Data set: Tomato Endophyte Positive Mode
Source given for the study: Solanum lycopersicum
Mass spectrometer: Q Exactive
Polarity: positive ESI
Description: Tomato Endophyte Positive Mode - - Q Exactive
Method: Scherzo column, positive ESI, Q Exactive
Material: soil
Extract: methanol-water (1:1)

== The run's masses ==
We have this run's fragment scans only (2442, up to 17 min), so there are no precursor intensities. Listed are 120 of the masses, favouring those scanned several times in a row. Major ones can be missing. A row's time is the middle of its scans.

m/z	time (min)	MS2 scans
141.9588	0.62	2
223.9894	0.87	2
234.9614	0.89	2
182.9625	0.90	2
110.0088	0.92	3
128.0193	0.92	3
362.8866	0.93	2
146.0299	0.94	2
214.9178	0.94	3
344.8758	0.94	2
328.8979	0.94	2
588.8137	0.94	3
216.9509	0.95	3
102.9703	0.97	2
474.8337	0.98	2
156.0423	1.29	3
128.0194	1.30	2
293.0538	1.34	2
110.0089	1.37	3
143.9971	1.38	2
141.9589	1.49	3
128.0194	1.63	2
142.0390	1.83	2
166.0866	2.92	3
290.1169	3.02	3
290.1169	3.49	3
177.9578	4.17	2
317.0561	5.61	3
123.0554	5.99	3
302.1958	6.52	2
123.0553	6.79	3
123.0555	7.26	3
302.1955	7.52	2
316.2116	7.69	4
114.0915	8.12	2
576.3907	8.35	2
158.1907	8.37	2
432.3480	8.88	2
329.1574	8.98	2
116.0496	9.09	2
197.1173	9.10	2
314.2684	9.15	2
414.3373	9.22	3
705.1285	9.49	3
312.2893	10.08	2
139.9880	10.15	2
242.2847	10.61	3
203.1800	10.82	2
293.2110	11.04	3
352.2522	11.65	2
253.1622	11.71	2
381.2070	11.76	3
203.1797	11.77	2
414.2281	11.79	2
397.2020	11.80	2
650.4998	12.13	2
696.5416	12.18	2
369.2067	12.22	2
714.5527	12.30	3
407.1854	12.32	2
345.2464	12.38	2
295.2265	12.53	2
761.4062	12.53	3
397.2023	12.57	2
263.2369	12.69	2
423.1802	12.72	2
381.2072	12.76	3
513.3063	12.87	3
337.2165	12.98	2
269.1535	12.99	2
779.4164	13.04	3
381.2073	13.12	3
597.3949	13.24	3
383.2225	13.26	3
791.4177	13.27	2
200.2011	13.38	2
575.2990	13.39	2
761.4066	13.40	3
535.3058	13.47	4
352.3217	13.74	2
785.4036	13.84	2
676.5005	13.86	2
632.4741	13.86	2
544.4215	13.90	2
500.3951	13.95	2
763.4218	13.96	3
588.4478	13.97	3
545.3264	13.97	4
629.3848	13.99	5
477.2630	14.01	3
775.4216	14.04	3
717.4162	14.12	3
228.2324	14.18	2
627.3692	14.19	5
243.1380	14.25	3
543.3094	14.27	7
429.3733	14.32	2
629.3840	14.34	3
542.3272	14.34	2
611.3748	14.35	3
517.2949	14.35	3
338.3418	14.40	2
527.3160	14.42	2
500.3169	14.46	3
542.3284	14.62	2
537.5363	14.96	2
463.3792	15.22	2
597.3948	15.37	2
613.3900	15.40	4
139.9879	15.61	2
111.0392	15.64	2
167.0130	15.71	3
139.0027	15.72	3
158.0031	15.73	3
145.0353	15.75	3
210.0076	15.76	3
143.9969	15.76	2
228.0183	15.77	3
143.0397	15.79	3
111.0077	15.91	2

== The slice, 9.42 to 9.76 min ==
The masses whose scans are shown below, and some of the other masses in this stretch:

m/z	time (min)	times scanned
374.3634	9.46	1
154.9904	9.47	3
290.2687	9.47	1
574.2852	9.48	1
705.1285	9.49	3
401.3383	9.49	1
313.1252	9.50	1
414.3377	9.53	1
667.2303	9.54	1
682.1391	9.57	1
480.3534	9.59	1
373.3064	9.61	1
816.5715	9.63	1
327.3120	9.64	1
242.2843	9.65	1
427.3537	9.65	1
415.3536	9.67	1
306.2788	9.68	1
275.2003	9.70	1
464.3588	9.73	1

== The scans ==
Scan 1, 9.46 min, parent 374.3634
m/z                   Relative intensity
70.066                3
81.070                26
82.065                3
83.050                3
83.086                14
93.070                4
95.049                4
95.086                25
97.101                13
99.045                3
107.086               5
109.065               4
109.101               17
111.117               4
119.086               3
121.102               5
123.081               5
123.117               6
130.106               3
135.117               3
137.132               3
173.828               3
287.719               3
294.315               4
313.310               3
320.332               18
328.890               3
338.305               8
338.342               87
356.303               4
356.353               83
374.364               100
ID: Ion C22H48NO3+, likely [M+H]+ of C22H47NO3; structure open.
Peaks:
  81.070 = C6H9+
  82.065 = C5H8N+
  83.086 = C6H11+
  93.070 = C7H9+
  95.049 = C6H7O+
  95.086 = C7H11+
  97.101 = C7H13+
  107.086 = C8H11+
  109.065 = C7H9O+
  109.101 = C8H13+
  111.117 = C8H15+
  121.102 = C9H13+
  123.081 = C8H11O+
  123.117 = C9H15+
  294.315 = C20H40N+
  320.332 = C22H42N+ (loss of 3 H2O)
  338.342 = C22H44NO+ (loss of 2 H2O)
  356.353 = C22H46NO2+ (loss of H2O)
  374.364 = C22H48NO3+ precursor

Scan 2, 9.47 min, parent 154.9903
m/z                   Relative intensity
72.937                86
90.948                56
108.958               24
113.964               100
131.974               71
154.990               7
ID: Likely inorganic or metal-containing ion.

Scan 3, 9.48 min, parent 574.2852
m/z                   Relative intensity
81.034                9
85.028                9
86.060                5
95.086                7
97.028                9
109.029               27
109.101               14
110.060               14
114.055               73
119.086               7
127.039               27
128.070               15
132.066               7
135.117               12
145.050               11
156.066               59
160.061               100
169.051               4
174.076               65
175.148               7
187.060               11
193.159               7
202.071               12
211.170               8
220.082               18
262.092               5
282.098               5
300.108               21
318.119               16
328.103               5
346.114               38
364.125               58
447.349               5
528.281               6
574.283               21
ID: The ion is C27H44NO12+.
Peaks:
  81.034 = C5H5O+
  85.028 = C4H5O2+
  86.060 = C4H8NO+
  95.086 = C7H11+
  97.028 = C5H5O2+
  109.029 = C6H5O2+
  109.101 = C8H13+
  110.060 = C6H8NO+
  114.055 = C5H8NO2+
  119.086 = C9H11+
  127.039 = C6H7O3+
  128.070 = C6H10NO2+
  132.066 = C5H10NO3+
  135.117 = C10H15+
  145.050 = C6H9O4+
  156.066 = C7H10NO3+
  160.061 = C6H10NO4+
  174.076 = C7H12NO4+
  175.148 = C13H19+
  187.060 = C8H11O5+
  193.159 = C13H21O+
  202.071 = C8H12NO5+
  211.170 = C13H23O2+
  220.082 = C8H14NO6+
  262.092 = C10H16NO7+
  282.098 = C13H16NO6+
  300.108 = C13H18NO7+
  318.119 = C13H20NO8+
  328.103 = C14H18NO8+
  346.114 = C14H20NO9+
  364.125 = C14H22NO10+
  528.281 = C26H42NO10+ (loss of CH2O2)
  574.283 = C27H44NO12+ precursor

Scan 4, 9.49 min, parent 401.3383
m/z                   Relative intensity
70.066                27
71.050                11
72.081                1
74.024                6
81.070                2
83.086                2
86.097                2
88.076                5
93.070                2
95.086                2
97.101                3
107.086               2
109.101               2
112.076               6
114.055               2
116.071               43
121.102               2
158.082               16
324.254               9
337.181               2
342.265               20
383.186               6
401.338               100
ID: Best ion formula, uncertain: C22H45N2O4+.
Peaks:
  70.066 = C4H8N+
  71.050 = C4H7O+
  74.024 = C2H4NO2+
  81.070 = C6H9+
  83.086 = C6H11+
  86.097 = C5H12N+
  88.076 = C4H10NO+
  93.070 = C7H9+
  95.086 = C7H11+
  97.101 = C7H13+
  107.086 = C8H11+
  109.101 = C8H13+
  112.076 = C6H10NO+
  116.071 = C5H10NO2+
  158.082 = C7H12NO3+
  324.254 = C19H34NO3+
  342.265 = C19H36NO4+ (loss of C3H9N)
  401.338 = C22H45N2O4+ precursor

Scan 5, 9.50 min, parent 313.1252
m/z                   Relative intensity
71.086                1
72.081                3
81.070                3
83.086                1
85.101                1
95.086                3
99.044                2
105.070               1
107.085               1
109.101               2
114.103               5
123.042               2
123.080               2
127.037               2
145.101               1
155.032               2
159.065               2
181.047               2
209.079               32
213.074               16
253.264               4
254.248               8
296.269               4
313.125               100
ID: Ion C13H22NaO7+, likely [M+Na]+ of C13H22O7; structure open.
Peaks:
  81.070 = C6H9+
  95.086 = C7H11+
  99.044 = C5H7O2+
  109.101 = C8H13+
  123.042 = C5H8NaO2+ (loss of C8H14O5)
  123.080 = C8H11O+ (loss of C5H11NaO6)
  127.037 = C4H8NaO3+ (loss of C9H14O4)
  155.032 = C5H8NaO4+ (loss of C8H14O3)
  159.065 = C7H11O4+ (loss of C6H11NaO3)
  181.047 = C7H10NaO4+ (loss of C6H12O3)
  209.079 = C9H14NaO4+ (loss of C4H8O3)
  213.074 = C8H14NaO5+ (loss of C5H8O2)
  313.125 = C13H22NaO7+ precursor

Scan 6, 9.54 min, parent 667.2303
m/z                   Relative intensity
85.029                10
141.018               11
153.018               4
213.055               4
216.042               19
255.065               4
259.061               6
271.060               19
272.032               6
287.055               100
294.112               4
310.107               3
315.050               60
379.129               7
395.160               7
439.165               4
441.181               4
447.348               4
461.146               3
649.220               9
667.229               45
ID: Small ions: 85.029 C4H5O2+. Ranked ion formulas (unconfirmed): C25H39N4O17+, score 0.42; C37H35N2O10+, score 0.31.

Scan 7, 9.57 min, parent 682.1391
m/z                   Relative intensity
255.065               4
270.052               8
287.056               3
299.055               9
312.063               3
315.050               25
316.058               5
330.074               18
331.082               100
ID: Ranked ion formulas (unconfirmed): C32H28NO16+, score 0.32; C25H33NO19P+, score 0.19.

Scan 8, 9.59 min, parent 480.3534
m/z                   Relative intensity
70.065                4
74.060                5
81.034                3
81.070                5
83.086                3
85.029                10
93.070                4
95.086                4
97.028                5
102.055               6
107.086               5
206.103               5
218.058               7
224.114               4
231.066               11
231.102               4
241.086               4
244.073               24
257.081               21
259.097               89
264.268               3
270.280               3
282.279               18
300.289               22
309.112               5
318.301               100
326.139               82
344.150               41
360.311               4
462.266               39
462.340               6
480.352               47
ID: A weak lead: HexSPB 18:0;O3, C24H49NO8, [M+H]+.

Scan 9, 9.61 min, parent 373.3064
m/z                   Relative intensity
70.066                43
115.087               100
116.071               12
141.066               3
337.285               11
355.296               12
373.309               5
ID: Ion C20H41N2O4+, likely [M+H]+ of C20H40N2O4; structure open. Likely class: Carboxylic acids and derivatives.
Peaks:
  70.066 = C4H8N+
  115.087 = C5H11N2O+
  116.071 = C5H10NO2+
  337.285 = C20H37N2O2+ (loss of 2 H2O)
  355.296 = C20H39N2O3+ (loss of H2O)
  373.309 = C20H41N2O4+ precursor

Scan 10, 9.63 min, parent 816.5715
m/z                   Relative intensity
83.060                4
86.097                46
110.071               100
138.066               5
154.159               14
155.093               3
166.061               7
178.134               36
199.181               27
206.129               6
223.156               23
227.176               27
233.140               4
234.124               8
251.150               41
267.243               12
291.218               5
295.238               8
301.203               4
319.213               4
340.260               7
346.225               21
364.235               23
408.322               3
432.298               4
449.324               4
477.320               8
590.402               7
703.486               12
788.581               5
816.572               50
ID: Best ion formula, uncertain: C42H74N9O7+.
Chance of each structure for C42H73N9O7 [M+H]+:
  0.11 CCC(C)C1NC(=O)C(CC(C)C)NC(=O)C(C(C)CC)NC(=O)C(C(C)CC)NC(=O)C(C(C)CC)NC(=O)C(Cc2cnc[nH]2)NC(=O)C(CC(C)C)NC1=O (in silico)
  0.89 none of these
Peaks:
  83.060 = C4H7N2+
  86.097 = C5H12N+
  110.071 = C5H8N3+
  138.066 = C6H8N3O+
  154.159 = C10H20N+
  166.061 = C7H8N3O2+
  178.134 = C10H16N3+
  199.181 = C11H23N2O+
  206.129 = C11H16N3O+
  223.156 = C11H19N4O+
  227.176 = C12H23N2O2+
  234.124 = C12H16N3O2+
  267.243 = C16H31N2O+
  295.238 = C17H31N2O2+
  301.203 = C17H25N4O+
  340.260 = C18H34N3O3+
  703.486 = C36H63N8O6+ (loss of C6H11NO)
  788.581 = C41H74N9O6+ (loss of CO)
  816.572 = C42H74N9O7+ precursor

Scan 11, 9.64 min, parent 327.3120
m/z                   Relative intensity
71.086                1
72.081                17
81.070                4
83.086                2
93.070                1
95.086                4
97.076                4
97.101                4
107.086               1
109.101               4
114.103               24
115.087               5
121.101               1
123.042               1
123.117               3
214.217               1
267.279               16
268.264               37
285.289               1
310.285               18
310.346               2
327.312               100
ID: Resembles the [M+H]+ spectrum of a known compound (CCCCCCCCCCCCCC(=O)NCCCCN=C(N)N, m/z 341.3275); the precursor differs by -CH2. 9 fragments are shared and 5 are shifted. So [M+H]+ of C18H38N4O. Most simply one CH2 fewer (demethylated form or lower homolog), position undetermined. Treat the relationship as a lead only.
Peaks:
  71.086 = C5H11+
  72.081 = C4H10N+
  81.070 = C6H9+
  95.086 = C7H11+
  97.076 = C5H9N2+
  109.101 = C8H13+
  114.103 = C5H12N3+
  115.087 = C5H11N2O+
  214.217 = C13H28NO+ (loss of C5H11N3)
  267.279 = C17H35N2+ (loss of CH4N2O)
  268.264 = C17H34NO+ (loss of CH5N3)
  285.289 = C17H37N2O+ (loss of CH2N2)
  310.285 = C18H36N3O+ (loss of NH3)
  327.312 = C18H39N4O+ precursor

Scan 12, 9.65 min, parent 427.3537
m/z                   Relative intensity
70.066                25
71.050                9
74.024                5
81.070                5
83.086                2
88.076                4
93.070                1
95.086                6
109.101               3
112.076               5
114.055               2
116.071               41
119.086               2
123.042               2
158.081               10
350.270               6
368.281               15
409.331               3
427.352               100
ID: Losses from the precursor: C3H9N to 368.281. Ranked ion formulas (unconfirmed): C24H47N2O4+, score 0.77. The first would be C24H46N2O4 as [M+H]+. If C24H47N2O4+: fragments: 368.281 C21H38NO4+, 350.270 C21H36NO3+, 158.081 C7H12NO3+, 116.071 C5H10NO2+, 114.055 C5H8NO2+, 112.076 C6H10NO+, 109.101 C8H13+, 95.086 C7H11+, 88.076 C4H10NO+, 81.070 C6H9+, 74.024 C2H4NO2+, 71.050 C4H7O+, 70.066 C4H8N+.

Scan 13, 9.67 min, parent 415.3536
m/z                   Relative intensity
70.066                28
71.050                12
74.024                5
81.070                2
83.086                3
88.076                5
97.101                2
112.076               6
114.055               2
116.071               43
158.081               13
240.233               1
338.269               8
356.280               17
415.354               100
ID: Losses from the precursor: C3H9N to 356.280. Ranked ion formulas (unconfirmed): C23H47N2O4+, score 0.76. The first would be C23H46N2O4 as [M+H]+. If C23H47N2O4+: assigned ions: 356.280 C20H38NO4+, 338.269 C20H36NO3+, 158.081 C7H12NO3+, 116.071 C5H10NO2+, 114.055 C5H8NO2+, 112.076 C6H10NO+, 97.101 C7H13+, 88.076 C4H10NO+, 83.086 C6H11+, 81.070 C6H9+, 74.024 C2H4NO2+, 71.050 C4H7O+, 70.066 C4H8N+.

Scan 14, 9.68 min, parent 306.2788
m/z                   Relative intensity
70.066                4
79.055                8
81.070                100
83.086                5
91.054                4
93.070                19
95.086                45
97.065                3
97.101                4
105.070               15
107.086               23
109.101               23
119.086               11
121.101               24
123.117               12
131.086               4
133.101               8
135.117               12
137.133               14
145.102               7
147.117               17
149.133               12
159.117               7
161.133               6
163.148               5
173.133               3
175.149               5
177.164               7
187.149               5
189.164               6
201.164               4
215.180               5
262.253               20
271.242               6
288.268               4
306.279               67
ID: A weak lead: FA 20:3 amide, C20H35NO, [M+H]+.
Peaks:
  79.055 = C6H7+
  81.070 = C6H9+
  83.086 = C6H11+
  91.054 = C7H7+
  93.070 = C7H9+
  95.086 = C7H11+
  105.070 = C8H9+
  107.086 = C8H11+ (loss of C12H25NO)
  109.101 = C8H13+ (loss of C12H23NO)
  119.086 = C9H11+ (loss of C11H25NO)
  121.101 = C9H13+ (loss of C11H23NO)
  123.117 = C9H15+ (loss of C11H21NO)
  131.086 = C10H11+
  133.101 = C10H13+ (loss of C10H23NO)
  135.117 = C10H15+ (loss of C10H21NO)
  137.133 = C10H17+ (loss of C10H19NO)
  145.102 = C11H13+
  147.117 = C11H15+ (loss of C9H21NO)
  149.133 = C11H17+ (loss of C9H19NO)
  159.117 = C12H15+
  161.133 = C12H17+ (loss of C8H19NO)
  163.148 = C12H19+ (loss of C8H17NO)
  175.149 = C13H19+ (loss of C7H17NO)
  177.164 = C13H21+ (loss of C7H15NO)
  189.164 = C14H21+ (loss of C6H15NO)
  262.253 = C18H32N+ (loss of C2H4O)
  271.242 = C20H31+ (loss of H2O + NH3)
  288.268 = C20H34N+ (loss of H2O)
  306.279 = C20H36NO+ precursor

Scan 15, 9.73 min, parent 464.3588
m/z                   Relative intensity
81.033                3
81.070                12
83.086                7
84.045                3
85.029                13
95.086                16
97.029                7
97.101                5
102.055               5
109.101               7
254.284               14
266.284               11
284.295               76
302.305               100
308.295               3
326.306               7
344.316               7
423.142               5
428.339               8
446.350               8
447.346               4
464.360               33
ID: A weak lead: HexSPB 18:0;O2, C24H49NO7, [M+H]+.
Peaks:
  81.070 = C6H9+
  83.086 = C6H11+
  85.029 = C4H5O2+
  95.086 = C7H11+
  97.029 = C5H5O2+
  97.101 = C7H13+
  102.055 = C4H8NO2+
  109.101 = C8H13+
  254.284 = C17H36N+
  266.284 = C18H36N+ (loss of C6H14O7)
  284.295 = C18H38NO+ (loss of C6H12O6)
  302.305 = C18H40NO2+ (loss of C6H10O5)
  326.306 = C20H40NO2+ (loss of C4H10O5)
  344.316 = C20H42NO3+ (loss of C4H8O4)
  428.339 = C24H46NO5+ (loss of 2 H2O)
  446.350 = C24H48NO6+ (loss of H2O)
  464.360 = C24H50NO7+ precursor

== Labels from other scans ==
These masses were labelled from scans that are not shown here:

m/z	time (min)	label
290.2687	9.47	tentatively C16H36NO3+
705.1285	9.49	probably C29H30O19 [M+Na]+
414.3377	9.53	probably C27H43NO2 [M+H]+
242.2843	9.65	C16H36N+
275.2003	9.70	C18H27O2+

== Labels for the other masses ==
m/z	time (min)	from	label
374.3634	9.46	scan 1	probably C22H47NO3 [M+H]+
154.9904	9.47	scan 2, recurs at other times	probably an inorganic or metal-containing ion (perhaps background, or a peak's tail)
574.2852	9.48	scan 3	C27H44NO12+
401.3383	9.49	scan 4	tentatively C22H45N2O4+
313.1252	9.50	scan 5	probably C13H22O7 [M+Na]+
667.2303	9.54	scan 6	unassigned
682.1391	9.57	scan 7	unassigned
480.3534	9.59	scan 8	tentatively HexSPB 18:0;O3, C24H49NO8 [M+H]+
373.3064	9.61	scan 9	probably C20H40N2O4 [M+H]+
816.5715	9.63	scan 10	tentatively C42H74N9O7+
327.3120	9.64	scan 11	probably C18H38N4O [M+H]+
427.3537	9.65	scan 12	unassigned
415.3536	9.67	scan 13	unassigned
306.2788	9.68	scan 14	tentatively FA 20:3 amide, C20H35NO [M+H]+
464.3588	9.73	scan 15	tentatively HexSPB 18:0;O2, C24H49NO7 [M+H]+